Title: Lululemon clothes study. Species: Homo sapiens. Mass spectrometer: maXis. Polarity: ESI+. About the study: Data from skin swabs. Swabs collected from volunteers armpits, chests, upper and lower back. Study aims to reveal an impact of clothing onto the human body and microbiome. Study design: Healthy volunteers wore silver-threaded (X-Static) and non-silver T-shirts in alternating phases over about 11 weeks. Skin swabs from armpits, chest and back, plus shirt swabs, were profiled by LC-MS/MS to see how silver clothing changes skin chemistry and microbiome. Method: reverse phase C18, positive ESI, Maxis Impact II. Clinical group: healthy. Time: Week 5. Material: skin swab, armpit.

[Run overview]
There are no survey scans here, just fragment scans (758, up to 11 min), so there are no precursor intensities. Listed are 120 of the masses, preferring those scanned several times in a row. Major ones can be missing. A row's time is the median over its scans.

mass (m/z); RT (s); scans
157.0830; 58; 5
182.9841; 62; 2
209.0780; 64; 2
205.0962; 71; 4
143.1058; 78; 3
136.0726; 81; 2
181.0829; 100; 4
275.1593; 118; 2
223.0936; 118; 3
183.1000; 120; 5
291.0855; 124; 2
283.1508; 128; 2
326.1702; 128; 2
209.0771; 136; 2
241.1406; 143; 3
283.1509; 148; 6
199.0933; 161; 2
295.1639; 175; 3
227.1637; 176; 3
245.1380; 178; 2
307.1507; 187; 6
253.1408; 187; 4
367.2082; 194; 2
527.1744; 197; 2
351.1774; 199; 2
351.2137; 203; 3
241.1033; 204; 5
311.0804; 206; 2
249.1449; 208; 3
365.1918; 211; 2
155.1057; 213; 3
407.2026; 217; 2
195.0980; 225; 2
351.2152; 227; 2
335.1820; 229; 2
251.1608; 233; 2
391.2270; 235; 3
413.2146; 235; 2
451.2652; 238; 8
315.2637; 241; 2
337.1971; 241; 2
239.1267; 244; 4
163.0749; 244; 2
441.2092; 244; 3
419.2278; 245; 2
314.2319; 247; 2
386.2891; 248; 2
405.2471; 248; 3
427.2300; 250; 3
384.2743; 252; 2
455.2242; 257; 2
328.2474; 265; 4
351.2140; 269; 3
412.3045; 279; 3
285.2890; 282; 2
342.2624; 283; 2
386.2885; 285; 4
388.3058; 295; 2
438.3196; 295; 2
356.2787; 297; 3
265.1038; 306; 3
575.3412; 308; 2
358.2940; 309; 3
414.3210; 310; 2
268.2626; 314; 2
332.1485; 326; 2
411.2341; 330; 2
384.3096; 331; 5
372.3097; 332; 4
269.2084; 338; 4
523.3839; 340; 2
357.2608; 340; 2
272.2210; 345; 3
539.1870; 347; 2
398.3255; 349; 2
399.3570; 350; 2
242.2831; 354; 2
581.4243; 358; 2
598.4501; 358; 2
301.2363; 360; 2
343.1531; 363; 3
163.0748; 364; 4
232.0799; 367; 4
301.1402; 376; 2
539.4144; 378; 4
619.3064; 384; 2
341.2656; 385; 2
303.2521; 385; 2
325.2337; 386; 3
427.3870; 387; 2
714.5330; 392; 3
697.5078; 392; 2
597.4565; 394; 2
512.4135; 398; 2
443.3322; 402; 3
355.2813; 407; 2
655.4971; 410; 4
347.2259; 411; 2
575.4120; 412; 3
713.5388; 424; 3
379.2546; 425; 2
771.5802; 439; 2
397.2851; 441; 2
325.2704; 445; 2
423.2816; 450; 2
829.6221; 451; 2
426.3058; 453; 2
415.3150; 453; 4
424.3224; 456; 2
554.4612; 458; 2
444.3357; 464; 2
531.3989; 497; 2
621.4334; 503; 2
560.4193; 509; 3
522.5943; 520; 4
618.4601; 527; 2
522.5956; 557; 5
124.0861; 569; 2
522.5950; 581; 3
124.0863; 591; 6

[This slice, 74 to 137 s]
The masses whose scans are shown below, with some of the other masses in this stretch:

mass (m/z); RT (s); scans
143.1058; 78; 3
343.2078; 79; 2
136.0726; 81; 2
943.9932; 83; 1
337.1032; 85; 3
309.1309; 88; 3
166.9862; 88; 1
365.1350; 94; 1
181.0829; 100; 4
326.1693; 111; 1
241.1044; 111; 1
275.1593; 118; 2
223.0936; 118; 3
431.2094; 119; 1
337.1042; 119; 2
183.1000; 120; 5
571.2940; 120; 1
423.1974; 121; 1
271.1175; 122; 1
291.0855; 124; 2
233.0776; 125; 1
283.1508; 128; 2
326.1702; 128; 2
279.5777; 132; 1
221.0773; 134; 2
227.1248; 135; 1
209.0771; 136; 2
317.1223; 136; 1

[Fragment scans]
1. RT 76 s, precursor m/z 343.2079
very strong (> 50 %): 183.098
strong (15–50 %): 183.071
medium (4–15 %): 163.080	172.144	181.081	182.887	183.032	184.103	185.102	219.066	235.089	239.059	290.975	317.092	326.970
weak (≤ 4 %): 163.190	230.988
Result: Composition C16H32NaO6+; not identified further. This scan alone may not settle the call. Estimated probability 0.94.
Assigned peaks: 183.098 C8H16NaO3+

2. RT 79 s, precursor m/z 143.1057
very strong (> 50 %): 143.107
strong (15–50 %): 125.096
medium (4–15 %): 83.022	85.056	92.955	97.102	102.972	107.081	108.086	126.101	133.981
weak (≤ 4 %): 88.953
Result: Likely formula C8H14O2 ([M+H]+, ion C8H15O2+).

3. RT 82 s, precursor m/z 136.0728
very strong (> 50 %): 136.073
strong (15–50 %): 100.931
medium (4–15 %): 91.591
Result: Best ion formula, uncertain: C6H11NNaO+. This scan alone may not settle the call.

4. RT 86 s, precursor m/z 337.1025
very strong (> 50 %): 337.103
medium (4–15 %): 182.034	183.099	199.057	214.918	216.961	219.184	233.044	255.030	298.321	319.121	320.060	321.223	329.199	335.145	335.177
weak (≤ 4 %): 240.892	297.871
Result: Composition C18H18NaO5+; not identified further. Another ion of the same compound would help confirm this.

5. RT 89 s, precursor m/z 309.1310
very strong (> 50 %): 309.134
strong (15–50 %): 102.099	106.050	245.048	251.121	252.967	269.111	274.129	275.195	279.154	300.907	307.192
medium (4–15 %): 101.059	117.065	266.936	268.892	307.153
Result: Best ion formula, uncertain: C14H22NaO6+. Another ion of the same compound would help confirm this. Some main peaks are unassigned, so the spectrum may be mixed.

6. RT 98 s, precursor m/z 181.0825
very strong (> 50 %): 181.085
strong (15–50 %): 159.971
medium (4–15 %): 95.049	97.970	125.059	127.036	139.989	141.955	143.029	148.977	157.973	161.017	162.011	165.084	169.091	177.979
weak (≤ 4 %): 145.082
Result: Likely inorganic or metal-containing ion. This scan alone may not settle the call. Estimated probability 0.74.

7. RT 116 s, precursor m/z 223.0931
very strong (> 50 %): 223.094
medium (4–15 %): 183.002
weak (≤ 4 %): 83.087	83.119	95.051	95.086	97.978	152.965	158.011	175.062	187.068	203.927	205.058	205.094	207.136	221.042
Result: Best ion formula, uncertain: C10H16NaO4+. This scan alone may not settle the call.

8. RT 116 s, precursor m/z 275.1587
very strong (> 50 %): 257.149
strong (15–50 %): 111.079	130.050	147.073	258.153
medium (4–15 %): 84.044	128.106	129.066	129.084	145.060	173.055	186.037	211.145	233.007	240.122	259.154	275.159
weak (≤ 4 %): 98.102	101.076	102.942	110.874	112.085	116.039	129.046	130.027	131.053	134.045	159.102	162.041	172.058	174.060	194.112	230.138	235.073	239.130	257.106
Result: Tentatively N(2)-(3-hydroxy-3-methylhexanoyl)-glutamine, CCCC(C)(O)CC(=O)NC(CCC(N)=O)C(=O)O (C12H22N2O5, [M+H]+). Estimated probability 0.58.
Structure candidates for C12H22N2O5 [M+H]+, most likely first: N(2)-(3-hydroxy-3-methylhexanoyl)-glutamine, CCCC(C)(O)CC(=O)NC(CCC(N)=O)C(=O)O: 0.58; not listed: 0.42
Assigned peaks: 275.159 C12H23N2O5+ precursor; 257.149 C12H21N2O4+ (H2O lost); 240.122 C12H18NO4+ (H2O + NH3 lost); 211.145 C11H19N2O2+ (CH2O2 + H2O lost); 173.055 C6H9N2O4+; 145.060 C5H9N2O3+; 130.050 C5H8NO3+; 129.066 C5H9N2O2+; 128.106 C7H14NO+; 111.079 C7H11O+; 84.044 C4H6NO+

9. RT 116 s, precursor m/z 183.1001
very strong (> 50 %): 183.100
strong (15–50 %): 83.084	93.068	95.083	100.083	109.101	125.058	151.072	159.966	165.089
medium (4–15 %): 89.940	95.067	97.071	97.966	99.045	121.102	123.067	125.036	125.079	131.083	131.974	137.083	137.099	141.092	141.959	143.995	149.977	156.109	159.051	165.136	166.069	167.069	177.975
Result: Composition C10H15O3+; not identified further. This scan alone may not settle the call. Some main peaks are unassigned, so the spectrum may be mixed.

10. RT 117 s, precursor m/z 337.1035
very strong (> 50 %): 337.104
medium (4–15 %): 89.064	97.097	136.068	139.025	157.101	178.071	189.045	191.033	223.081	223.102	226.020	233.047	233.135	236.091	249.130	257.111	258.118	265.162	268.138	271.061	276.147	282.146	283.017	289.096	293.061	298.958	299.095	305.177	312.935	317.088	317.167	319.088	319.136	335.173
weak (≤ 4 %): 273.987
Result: Best ion formula, uncertain: C18H18NaO5+. Another ion of the same compound would help confirm this.

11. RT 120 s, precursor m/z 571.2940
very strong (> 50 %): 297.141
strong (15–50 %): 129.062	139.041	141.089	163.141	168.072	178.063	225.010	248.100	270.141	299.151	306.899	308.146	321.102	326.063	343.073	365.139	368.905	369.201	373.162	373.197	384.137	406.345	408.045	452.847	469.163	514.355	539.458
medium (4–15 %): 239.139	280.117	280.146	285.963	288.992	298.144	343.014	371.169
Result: Comes out with scan 8, and together they fit one molecule, C12H22N2O5, as [M+H]+ there and [2M+Na]+ here. Tentatively N(2)-(3-hydroxy-3-methylhexanoyl)-glutamine, CCCC(C)(O)CC(=O)NC(CCC(N)=O)C(=O)O (C12H22N2O5, [2M+Na]+). Another ion of the same compound would help confirm this. Estimated probability 0.55.
Assigned peaks: 384.137 C14H23N3NaO8+; 365.139 C13H26NaO10+; 343.073 C11H16N2NaO9+; 326.063 C10H13N3NaO8+; 280.146 C17H18N3O+; 270.141 C10H21N3NaO4+

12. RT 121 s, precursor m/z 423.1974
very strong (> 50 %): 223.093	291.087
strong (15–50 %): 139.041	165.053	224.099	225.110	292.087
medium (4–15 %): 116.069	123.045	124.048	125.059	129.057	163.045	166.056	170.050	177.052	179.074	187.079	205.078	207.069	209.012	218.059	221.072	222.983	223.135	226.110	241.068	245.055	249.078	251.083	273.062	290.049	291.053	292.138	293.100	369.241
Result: Best ion formula, uncertain: C20H32NaO8+. This scan alone may not settle the call. Estimated probability 0.84.
Assigned peaks: 293.100 C13H18NaO6+; 291.087 C13H16NaO6+; 273.062 C11H13O8+; 223.135 C13H19O3+; 223.093 C10H16NaO4+; 222.983 C7H4NaO7+; 177.052 C8H10NaO3+; 139.041 C7H7O3+; 123.045 C7H7O2+

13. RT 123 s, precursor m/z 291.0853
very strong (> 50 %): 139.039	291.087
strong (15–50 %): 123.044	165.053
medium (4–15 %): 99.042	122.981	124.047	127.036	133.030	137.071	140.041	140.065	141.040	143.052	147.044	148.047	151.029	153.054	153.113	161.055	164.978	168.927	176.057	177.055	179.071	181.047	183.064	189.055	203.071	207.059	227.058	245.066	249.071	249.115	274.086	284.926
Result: Composition C15H15O6+; not identified further. This scan alone may not settle the call. Estimated probability 0.98.
Structure candidates for C15H14O6 [M+H]+, most likely first: epicatechin, Oc1cc(O)c2c(c1)OC(c1ccc(O)c(O)c1)C(O)C2: 0.23; 3`,4,4`,5,7-Pentahydroxyflavan, Oc1cc(O)c2c(c1)OC(c1ccc(O)c(O)c1)CC2O: 0.05; not listed: 0.72
Assigned peaks: 291.087 C15H15O6+ precursor; 227.058 C10H11O6+ (C5H4 lost); 203.071 C12H11O3+ (C3H4O3 lost); 189.055 C11H9O3+; 183.064 C9H11O4+; 179.071 C10H11O3+; 177.055 C10H9O3+; 165.053 C9H9O3+; 153.054 C8H9O3+; 147.044 C9H7O2+; 141.040 C3H9O6+; 139.039 C7H7O3+; 133.030 C8H5O2+; 123.044 C7H7O2+

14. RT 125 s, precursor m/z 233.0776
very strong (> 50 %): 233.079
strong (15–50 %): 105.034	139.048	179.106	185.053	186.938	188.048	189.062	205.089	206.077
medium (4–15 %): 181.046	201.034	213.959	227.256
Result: Best ion formula, uncertain: C11H14NaO4+. Another ion of the same compound would help confirm this.

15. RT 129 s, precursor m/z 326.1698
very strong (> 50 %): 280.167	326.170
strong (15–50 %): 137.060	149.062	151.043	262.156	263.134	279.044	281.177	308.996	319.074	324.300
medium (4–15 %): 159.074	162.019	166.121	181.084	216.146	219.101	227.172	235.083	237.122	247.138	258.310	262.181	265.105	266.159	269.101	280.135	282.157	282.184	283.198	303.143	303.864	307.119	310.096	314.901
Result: Best ion formula, uncertain: C15H24N3O5+. This scan alone may not settle the call.

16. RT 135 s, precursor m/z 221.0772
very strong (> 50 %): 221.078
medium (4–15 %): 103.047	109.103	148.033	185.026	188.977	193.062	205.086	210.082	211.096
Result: Composition C10H14NaO4+; not identified further. Another ion of the same compound would help confirm this.

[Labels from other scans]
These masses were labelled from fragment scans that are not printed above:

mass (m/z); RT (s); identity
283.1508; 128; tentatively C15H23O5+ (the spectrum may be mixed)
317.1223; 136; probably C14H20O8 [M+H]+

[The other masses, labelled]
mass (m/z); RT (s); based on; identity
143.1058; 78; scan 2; probably C8H14O2 [M+H]+
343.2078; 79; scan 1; probably C16H32NaO6+
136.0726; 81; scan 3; tentatively C6H11NNaO+
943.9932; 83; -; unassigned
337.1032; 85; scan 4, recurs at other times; probably C18H18NaO5+ (perhaps background, or a peak's tail)
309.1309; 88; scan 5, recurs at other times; tentatively C14H22NaO6+ (the spectrum may be mixed) (perhaps background, or a peak's tail)
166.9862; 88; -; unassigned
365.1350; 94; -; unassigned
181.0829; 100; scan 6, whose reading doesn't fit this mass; unassigned
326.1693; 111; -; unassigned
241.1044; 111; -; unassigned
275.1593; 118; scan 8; tentatively N(2)-(3-hydroxy-3-methylhexanoyl)-glutamine, C12H22N2O5 [M+H]+
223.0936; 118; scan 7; tentatively C10H16NaO4+
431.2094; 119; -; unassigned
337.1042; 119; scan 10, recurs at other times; tentatively C18H18NaO5+ (perhaps background, or a peak's tail)
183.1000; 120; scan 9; probably C10H15O3+ (the spectrum may be mixed)
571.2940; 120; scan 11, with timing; probably [2M+Na]+ of the molecule that gives 275.1593 (tentatively N(2)-(3-hydroxy-3-methylhexanoyl)-glutamine)
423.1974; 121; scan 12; tentatively C20H32NaO8+
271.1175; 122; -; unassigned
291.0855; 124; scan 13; probably C15H15O6+
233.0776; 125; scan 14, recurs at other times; tentatively C11H14NaO4+ (perhaps background, or a peak's tail)
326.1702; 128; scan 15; tentatively C15H24N3O5+
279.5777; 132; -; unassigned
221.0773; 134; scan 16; probably C10H14NaO4+
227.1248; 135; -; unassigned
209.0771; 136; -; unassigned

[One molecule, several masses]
- At 118 s, 2 masses probably come from one molecule, tentatively N(2)-(3-hydroxy-3-methylhexanoyl)-glutamine (C12H22N2O5): 275.1593 [M+H]+ and 571.2940 [2M+Na]+.